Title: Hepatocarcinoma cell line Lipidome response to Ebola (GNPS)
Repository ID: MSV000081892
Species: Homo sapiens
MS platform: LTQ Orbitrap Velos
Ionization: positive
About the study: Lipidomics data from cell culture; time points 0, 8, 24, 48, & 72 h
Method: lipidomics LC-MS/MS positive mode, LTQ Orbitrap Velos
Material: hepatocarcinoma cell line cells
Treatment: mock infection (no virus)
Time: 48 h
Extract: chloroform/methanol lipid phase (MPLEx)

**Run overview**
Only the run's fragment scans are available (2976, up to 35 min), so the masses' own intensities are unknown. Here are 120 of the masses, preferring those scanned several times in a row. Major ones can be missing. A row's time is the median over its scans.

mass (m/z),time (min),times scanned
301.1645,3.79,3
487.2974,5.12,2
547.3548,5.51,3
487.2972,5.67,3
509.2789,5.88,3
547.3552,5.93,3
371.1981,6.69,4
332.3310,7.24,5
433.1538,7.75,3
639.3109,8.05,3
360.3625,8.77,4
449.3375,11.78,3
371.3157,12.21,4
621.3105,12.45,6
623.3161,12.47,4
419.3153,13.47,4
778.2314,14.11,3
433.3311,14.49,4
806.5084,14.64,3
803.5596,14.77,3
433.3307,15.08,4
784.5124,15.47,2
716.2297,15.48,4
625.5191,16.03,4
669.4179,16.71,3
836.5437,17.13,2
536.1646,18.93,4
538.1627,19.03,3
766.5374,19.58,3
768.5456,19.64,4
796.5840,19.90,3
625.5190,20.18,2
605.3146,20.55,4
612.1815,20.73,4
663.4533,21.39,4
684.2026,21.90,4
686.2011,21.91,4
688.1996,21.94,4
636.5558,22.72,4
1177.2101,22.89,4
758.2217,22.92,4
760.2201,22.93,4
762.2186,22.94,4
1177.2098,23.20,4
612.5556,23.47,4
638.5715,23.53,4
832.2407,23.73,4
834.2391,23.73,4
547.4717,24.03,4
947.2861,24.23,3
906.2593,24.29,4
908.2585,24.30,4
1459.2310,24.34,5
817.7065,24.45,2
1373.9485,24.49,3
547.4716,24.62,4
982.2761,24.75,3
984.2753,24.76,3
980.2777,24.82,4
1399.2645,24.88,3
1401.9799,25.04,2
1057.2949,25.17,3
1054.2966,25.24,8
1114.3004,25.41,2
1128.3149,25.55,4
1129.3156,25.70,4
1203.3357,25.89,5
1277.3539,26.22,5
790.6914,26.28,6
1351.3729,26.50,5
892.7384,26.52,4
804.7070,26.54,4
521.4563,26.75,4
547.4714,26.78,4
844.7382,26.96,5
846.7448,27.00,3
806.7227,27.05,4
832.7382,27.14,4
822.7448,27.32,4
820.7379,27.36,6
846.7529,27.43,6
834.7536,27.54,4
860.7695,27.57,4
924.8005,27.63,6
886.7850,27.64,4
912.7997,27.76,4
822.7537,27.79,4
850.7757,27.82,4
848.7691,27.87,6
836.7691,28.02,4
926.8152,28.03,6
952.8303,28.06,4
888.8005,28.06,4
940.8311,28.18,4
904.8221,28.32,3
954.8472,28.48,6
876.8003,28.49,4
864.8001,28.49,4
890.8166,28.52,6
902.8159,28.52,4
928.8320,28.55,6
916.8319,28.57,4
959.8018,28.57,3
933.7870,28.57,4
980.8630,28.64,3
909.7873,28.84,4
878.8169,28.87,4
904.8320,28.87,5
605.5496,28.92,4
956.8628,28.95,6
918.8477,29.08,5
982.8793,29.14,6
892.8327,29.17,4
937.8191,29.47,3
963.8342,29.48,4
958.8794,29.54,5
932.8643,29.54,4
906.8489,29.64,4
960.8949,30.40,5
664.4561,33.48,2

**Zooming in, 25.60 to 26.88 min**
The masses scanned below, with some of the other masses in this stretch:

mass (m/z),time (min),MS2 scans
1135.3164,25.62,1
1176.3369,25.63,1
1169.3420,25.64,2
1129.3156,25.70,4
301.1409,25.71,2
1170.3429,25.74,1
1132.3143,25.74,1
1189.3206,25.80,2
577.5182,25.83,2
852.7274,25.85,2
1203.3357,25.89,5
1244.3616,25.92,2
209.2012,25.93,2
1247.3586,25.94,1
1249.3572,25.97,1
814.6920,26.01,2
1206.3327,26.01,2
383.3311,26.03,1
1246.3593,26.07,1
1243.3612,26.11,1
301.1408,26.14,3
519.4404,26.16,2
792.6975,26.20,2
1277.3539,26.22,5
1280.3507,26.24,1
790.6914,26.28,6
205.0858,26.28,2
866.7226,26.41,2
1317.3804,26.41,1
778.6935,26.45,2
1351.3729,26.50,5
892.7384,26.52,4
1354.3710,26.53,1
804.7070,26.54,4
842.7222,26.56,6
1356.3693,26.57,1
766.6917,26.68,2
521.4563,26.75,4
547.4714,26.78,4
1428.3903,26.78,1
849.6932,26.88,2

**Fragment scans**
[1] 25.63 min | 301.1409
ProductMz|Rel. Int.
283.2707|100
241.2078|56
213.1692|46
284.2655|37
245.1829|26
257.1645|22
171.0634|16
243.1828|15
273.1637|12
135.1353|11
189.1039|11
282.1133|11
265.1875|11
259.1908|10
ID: Tentative composition C16H22NaO4+. This scan alone may not settle the call. Some main peaks are unassigned, so the spectrum may be mixed.

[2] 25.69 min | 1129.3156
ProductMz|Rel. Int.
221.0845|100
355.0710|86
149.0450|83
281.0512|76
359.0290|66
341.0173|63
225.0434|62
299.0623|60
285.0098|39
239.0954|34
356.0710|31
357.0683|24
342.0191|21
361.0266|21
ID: Fragments with one fitting formula: 149.0450 C5H9O5+.

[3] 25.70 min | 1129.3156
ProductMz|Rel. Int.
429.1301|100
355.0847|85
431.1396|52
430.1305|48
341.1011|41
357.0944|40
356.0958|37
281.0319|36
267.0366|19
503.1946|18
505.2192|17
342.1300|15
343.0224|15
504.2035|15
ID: Reads as siloxane background ion. This scan alone may not settle the call. Confidence 0.93.

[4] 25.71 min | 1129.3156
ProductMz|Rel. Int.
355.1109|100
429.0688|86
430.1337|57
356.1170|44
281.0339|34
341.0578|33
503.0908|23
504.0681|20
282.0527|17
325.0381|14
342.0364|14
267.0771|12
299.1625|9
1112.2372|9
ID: Reads as siloxane background ion. This scan alone may not settle the call. Confidence 0.93.

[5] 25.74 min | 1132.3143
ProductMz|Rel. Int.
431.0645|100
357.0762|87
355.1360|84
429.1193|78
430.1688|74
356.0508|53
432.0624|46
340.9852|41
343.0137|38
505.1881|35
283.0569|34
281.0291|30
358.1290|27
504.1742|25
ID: Reads as siloxane background ion. This scan alone may not settle the call. Confidence 0.93.

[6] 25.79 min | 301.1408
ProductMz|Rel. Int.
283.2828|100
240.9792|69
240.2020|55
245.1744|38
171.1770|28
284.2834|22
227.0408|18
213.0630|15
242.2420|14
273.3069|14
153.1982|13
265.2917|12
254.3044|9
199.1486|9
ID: Tentative composition C16H22NaO4+. This scan alone may not settle the call. Some main peaks are unassigned, so the spectrum may be mixed.

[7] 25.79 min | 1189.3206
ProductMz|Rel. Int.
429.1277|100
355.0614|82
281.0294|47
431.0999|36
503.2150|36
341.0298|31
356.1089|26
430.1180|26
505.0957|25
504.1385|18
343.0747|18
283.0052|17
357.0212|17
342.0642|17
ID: Tentative composition C54H61O30+. Confidence 0.51.
Fragment ions:
- 281.0294: C12H9O8+
- 341.0298: C17H9O8+
- 429.1277: C33H17O+
- 503.2150: C23H35O12+

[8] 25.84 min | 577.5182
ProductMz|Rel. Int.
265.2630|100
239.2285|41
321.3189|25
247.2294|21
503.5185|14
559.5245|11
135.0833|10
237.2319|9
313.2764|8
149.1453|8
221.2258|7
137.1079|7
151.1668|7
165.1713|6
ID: Ion formula C37H69O4+; adduct and structure open. This scan alone may not settle the call. Some main peaks are unassigned, so the spectrum may be mixed.

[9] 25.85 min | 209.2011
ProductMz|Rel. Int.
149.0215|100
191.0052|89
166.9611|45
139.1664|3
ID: Ion formula C13H25N2+; adduct and structure open. This scan alone may not settle the call. Some main peaks are unassigned, so the spectrum may be mixed.

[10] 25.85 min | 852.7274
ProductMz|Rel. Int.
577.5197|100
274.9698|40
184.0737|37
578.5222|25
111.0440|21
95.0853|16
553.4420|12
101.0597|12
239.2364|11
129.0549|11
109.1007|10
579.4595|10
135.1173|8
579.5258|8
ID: Fragments with one fitting formula: 135.1173 C10H15+, 129.0549 C6H9O3+, 111.0440 C6H7O2+, 109.1007 C8H13+, 101.0597 C5H9O2+, 95.0853 C7H11+.

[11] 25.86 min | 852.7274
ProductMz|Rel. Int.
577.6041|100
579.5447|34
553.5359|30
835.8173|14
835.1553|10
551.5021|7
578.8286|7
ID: Ion formula C51H98NO8+; adduct and structure open. This scan alone may not settle the call.

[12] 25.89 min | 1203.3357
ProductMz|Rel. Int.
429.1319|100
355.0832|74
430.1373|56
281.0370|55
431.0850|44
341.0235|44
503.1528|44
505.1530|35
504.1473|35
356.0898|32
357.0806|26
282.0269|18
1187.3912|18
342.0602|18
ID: Reads as siloxane background ion. This scan alone may not settle the call. Confidence 0.93.

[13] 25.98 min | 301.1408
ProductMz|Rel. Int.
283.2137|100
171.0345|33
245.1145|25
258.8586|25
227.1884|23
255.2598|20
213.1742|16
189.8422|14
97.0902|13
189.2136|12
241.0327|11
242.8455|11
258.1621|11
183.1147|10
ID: Tentative composition C16H22NaO4+. This scan alone may not settle the call. Some main peaks are unassigned, so the spectrum may be mixed.

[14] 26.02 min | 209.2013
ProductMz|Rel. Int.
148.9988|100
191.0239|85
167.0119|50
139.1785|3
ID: Reads as siloxane background ion. This scan alone may not settle the call. Confidence 0.93.

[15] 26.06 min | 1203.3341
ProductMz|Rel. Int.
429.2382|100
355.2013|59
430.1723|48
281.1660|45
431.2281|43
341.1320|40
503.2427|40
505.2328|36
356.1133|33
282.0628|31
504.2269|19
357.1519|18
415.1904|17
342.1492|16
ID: Reads as siloxane background ion. This scan alone may not settle the call. Confidence 0.93.

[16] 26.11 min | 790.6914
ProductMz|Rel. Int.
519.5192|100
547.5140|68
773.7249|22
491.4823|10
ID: Ion formula C49H92NO6+; adduct and structure open. This scan alone may not settle the call.

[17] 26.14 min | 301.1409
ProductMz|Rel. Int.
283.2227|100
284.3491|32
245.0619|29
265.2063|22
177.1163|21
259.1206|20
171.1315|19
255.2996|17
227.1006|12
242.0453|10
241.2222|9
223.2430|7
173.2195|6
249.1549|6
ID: Ion formula C16H22NaO4+; adduct and structure open. This ion alone may not settle the call. Some main peaks are unassigned, so the spectrum may be mixed.

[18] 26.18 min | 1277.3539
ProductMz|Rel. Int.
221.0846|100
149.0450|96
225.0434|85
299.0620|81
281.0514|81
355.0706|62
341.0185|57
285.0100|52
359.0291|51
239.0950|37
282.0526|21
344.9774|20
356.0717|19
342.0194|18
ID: Fragments with one fitting formula: 149.0450 C5H9O5+.

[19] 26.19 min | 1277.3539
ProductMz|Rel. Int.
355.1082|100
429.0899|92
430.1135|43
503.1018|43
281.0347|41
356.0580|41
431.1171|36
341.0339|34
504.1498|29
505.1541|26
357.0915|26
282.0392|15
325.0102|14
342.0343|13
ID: Reads as siloxane background ion. This scan alone may not settle the call. Confidence 0.93.

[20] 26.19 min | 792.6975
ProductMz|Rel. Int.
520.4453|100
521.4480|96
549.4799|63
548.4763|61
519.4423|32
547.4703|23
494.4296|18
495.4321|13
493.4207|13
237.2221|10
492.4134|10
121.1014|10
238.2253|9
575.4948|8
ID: Tentative composition C49H92NO6+. The selected precursor is its M+2 isotope peak.

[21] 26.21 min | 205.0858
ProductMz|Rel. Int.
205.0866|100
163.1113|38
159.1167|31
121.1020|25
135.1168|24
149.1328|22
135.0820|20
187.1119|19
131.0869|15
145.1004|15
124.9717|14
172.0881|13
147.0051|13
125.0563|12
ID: Tentative composition C12H13O3+. This scan alone may not settle the call.

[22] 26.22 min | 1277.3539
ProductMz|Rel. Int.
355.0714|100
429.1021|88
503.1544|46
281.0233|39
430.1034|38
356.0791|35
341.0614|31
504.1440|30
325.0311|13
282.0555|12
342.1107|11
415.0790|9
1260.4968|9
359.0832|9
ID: Reads as siloxane background ion. This scan alone may not settle the call. Confidence 0.93.

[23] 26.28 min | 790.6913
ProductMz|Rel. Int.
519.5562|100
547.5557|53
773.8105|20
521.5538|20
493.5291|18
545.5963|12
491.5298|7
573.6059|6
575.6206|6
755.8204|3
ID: Ion formula C49H92NO6+; adduct and structure open. This scan alone may not settle the call.

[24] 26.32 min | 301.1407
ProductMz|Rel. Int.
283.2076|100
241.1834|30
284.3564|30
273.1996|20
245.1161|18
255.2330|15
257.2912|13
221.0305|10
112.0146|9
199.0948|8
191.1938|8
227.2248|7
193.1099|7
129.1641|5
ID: Tentative composition C16H22NaO4+. This scan alone may not settle the call. Some main peaks are unassigned, so the spectrum may be mixed.

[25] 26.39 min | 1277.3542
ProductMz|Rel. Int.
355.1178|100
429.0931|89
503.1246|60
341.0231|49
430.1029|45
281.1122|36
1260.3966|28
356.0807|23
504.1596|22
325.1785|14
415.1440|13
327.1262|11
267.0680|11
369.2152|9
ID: Reads as siloxane background ion. This scan alone may not settle the call. Confidence 0.93.

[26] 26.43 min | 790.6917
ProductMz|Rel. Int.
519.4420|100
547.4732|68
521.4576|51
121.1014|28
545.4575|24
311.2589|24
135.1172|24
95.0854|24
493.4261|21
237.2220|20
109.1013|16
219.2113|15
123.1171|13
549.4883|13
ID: triacylglycerol; TG 46:3; C49H88O6; [M+NH4]+. Sum composition; the individual chains are not resolved.
Fragment ions:
- 95.0854: C7H11+
- 109.1013: C8H13+
- 121.1014: C9H13+
- 123.1171: C9H15+
- 135.1172: C10H15+
- 219.2113: C16H27+
- 237.2220: C16H29O+
- 311.2589: C19H35O3+
- 493.4261: C31H57O4+
- 519.4420: C33H59O4+
- 521.4576: C33H61O4+
- 545.4575: C35H61O4+
- 547.4732: C35H63O4+
- 549.4883: C35H65O4+

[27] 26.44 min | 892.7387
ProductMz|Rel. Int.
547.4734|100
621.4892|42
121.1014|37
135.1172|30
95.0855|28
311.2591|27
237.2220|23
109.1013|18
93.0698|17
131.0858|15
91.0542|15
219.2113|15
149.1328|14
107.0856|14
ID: Level 3: TG 54:8 | C57H94O6 | [M+NH4]+. Only the total of carbons and double bonds is known.
Fragment ions:
- 91.0542: C7H7+
- 93.0698: C7H9+
- 95.0855: C7H11+
- 107.0856: C8H11+
- 109.1013: C8H13+
- 121.1014: C9H13+
- 131.0858: C10H11+
- 135.1172: C10H15+
- 149.1328: C11H17+
- 219.2113: C16H27+
- 237.2220: C16H29O+
- 311.2591: C19H35O3+
- 547.4734: C35H63O4+
- 621.4892: C41H65O4+

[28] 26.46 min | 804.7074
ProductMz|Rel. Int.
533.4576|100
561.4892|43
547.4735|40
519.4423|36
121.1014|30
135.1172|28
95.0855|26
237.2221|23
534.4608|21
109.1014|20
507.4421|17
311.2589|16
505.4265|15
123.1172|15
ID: [M+NH4]+ of TG 47:3, C50H90O6 (rule-based lipid annotation).
Fragment ions:
- 95.0855: C7H11+
- 109.1014: C8H13+
- 121.1014: C9H13+
- 123.1172: C9H15+
- 135.1172: C10H15+
- 237.2221: C16H29O+
- 311.2589: C19H35O3+
- 505.4265: C32H57O4+
- 507.4421: C32H59O4+
- 519.4423: C33H59O4+
- 533.4576: C34H61O4+
- 547.4735: C35H63O4+
- 561.4892: C36H65O4+

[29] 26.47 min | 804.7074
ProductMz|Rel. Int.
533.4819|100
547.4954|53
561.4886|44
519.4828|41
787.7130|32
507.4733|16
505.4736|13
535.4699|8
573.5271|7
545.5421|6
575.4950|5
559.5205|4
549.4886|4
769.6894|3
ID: Ion formula C50H94NO6+; adduct and structure open. Confidence 0.92.
Fragment ions:
- 533.4819: C34H63NO3+•
- 547.4954: C32H67O6+
- 561.4886: C36H65O4+
- 573.5271: C38H69O3+

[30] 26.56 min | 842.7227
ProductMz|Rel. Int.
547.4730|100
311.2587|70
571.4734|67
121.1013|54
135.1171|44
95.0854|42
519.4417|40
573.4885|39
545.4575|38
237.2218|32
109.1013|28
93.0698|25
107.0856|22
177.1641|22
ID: [M+NH4]+ of TG 50:5, C53H92O6 (rule-based lipid annotation).
Fragment ions:
- 93.0698: C7H9+
- 95.0854: C7H11+
- 107.0856: C8H11+
- 109.1013: C8H13+
- 121.1013: C9H13+
- 135.1171: C10H15+
- 177.1641: C13H21+
- 237.2218: C16H29O+
- 311.2587: C19H35O3+
- 519.4417: C33H59O4+
- 545.4575: C35H61O4+
- 547.4730: C35H63O4+
- 571.4734: C37H63O4+
- 573.4885: C37H65O4+

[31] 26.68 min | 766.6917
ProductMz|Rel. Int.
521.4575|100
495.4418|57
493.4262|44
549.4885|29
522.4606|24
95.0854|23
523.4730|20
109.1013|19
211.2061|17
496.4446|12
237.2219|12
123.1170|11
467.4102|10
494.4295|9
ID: [M+NH4]+ of TG 44:1, C47H88O6 (rule-based lipid annotation).
Fragment ions:
- 95.0854: C7H11+
- 109.1013: C8H13+
- 123.1170: C9H15+
- 211.2061: C14H27O+
- 237.2219: C16H29O+
- 467.4102: C29H55O4+
- 493.4262: C31H57O4+
- 495.4418: C31H59O4+
- 521.4575: C33H61O4+
- 523.4730: C33H63O4+
- 549.4885: C35H65O4+

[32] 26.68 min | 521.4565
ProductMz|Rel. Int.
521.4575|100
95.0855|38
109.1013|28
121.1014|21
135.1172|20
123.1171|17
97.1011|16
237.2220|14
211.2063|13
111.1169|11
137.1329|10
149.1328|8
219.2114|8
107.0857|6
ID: Ion formula C33H61O4+; adduct and structure open. Confidence 1.00. Likely class: Glycerolipids.
Fragment ions:
- 95.0855: C7H11+
- 97.1011: C7H13+
- 107.0857: C8H11+
- 109.1013: C8H13+
- 111.1169: C8H15+
- 121.1014: C9H13+
- 123.1171: C9H15+
- 135.1172: C10H15+
- 137.1329: C10H17+
- 149.1328: C11H17+
- 211.2063: C14H27O+
- 219.2114: C16H27+
- 237.2220: C16H29O+
- 521.4575: precursor

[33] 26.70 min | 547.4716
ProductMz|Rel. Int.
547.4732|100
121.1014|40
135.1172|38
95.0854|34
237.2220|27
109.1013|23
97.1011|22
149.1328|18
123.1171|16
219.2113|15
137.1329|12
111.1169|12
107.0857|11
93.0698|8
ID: Ion formula C35H63O4+; adduct and structure open. Confidence 0.97.
Fragment ions:
- 93.0698: C7H9+
- 95.0854: C7H11+
- 97.1011: C7H13+
- 107.0857: C8H11+
- 109.1013: C8H13+
- 111.1169: C8H15+
- 121.1014: C9H13+
- 123.1171: C9H15+
- 135.1172: C10H15+
- 137.1329: C10H17+
- 149.1328: C11H17+
- 219.2113: C16H27+
- 237.2220: C16H29O+
- 547.4732: precursor

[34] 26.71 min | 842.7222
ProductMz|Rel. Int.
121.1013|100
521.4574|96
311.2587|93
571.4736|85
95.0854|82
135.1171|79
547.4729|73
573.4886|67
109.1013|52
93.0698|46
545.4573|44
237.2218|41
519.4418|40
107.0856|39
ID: triacylglycerol; TG 50:5; C53H92O6; [M+NH4]+.
Fragment ions:
- 93.0698: C7H9+
- 95.0854: C7H11+
- 107.0856: C8H11+
- 109.1013: C8H13+
- 121.1013: C9H13+
- 135.1171: C10H15+
- 237.2218: C16H29O+
- 311.2587: C19H35O3+
- 519.4418: C33H59O4+
- 521.4574: C33H61O4+
- 545.4573: C35H61O4+
- 547.4729: C35H63O4+
- 571.4736: C37H63O4+
- 573.4886: C37H65O4+

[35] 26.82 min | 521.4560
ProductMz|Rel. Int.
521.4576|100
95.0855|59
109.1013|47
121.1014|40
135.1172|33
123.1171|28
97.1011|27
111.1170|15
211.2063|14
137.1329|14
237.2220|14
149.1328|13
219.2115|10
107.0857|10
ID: Ion formula C33H61O4+; adduct and structure open. Confidence 1.00.
Fragment ions:
- 95.0855: C7H11+
- 97.1011: C7H13+
- 107.0857: C8H11+
- 109.1013: C8H13+
- 111.1170: C8H15+
- 121.1014: C9H13+
- 123.1171: C9H15+
- 135.1172: C10H15+
- 137.1329: C10H17+
- 149.1328: C11H17+
- 211.2063: C14H27O+
- 219.2115: C16H27+
- 237.2220: C16H29O+
- 521.4576: precursor

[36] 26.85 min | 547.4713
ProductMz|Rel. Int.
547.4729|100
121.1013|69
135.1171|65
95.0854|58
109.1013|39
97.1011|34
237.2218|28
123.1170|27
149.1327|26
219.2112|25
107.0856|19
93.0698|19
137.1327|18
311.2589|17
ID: Ion formula C35H63O4+; adduct and structure open. Confidence 0.97.
Fragment ions:
- 93.0698: C7H9+
- 95.0854: C7H11+
- 97.1011: C7H13+
- 107.0856: C8H11+
- 109.1013: C8H13+
- 121.1013: C9H13+
- 123.1170: C9H15+
- 135.1171: C10H15+
- 137.1327: C10H17+
- 149.1327: C11H17+
- 219.2112: C16H27+
- 237.2218: C16H29O+
- 311.2589: C19H35O3+
- 547.4729: precursor

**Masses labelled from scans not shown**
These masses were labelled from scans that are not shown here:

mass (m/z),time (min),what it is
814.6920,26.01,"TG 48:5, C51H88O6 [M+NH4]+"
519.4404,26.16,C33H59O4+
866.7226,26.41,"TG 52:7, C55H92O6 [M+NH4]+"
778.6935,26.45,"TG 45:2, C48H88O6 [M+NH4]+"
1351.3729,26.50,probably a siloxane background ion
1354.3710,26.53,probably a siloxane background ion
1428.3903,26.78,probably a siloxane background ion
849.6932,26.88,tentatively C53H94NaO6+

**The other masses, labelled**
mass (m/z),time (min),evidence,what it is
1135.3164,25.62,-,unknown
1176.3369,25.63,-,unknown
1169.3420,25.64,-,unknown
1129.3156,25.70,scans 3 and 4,probably a siloxane background ion
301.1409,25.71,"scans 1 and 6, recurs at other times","tentatively C16H22NaO4+ (the spectrum may be mixed) (perhaps background, or a peak's tail)"
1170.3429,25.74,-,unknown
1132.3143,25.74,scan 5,probably a siloxane background ion
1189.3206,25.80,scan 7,tentatively C54H61O30+
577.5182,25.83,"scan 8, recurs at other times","probably C37H69O4+ (the spectrum may be mixed) (perhaps background, or a peak's tail)"
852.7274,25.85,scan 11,probably C51H98NO8+
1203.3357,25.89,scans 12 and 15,probably a siloxane background ion
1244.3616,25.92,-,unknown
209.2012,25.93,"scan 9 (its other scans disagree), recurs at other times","probably C13H25N2+ (the spectrum may be mixed) (perhaps background, or a peak's tail)"
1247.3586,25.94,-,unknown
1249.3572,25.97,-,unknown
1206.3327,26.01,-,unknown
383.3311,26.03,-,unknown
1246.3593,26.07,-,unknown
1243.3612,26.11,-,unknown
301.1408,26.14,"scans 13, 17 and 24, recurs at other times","tentatively C16H22NaO4+ (the spectrum may be mixed) (perhaps background, or a peak's tail)"
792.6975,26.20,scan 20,perhaps an isotope peak of C49H92NO6+
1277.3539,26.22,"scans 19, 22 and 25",probably a siloxane background ion
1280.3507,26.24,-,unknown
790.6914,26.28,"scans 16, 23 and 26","TG 46:3, C49H88O6 [M+NH4]+"
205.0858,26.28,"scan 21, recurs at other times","tentatively C12H13O3+ (perhaps background, or a peak's tail)"
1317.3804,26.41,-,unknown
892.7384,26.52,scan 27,"TG 54:8, C57H94O6 [M+NH4]+"
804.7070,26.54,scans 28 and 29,"TG 47:3, C50H90O6 [M+NH4]+"
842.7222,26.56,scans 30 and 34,"TG 50:5, C53H92O6 [M+NH4]+"
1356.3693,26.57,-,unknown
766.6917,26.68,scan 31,"TG 44:1, C47H88O6 [M+NH4]+"
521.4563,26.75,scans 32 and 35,C33H61O4+
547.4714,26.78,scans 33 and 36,C35H63O4+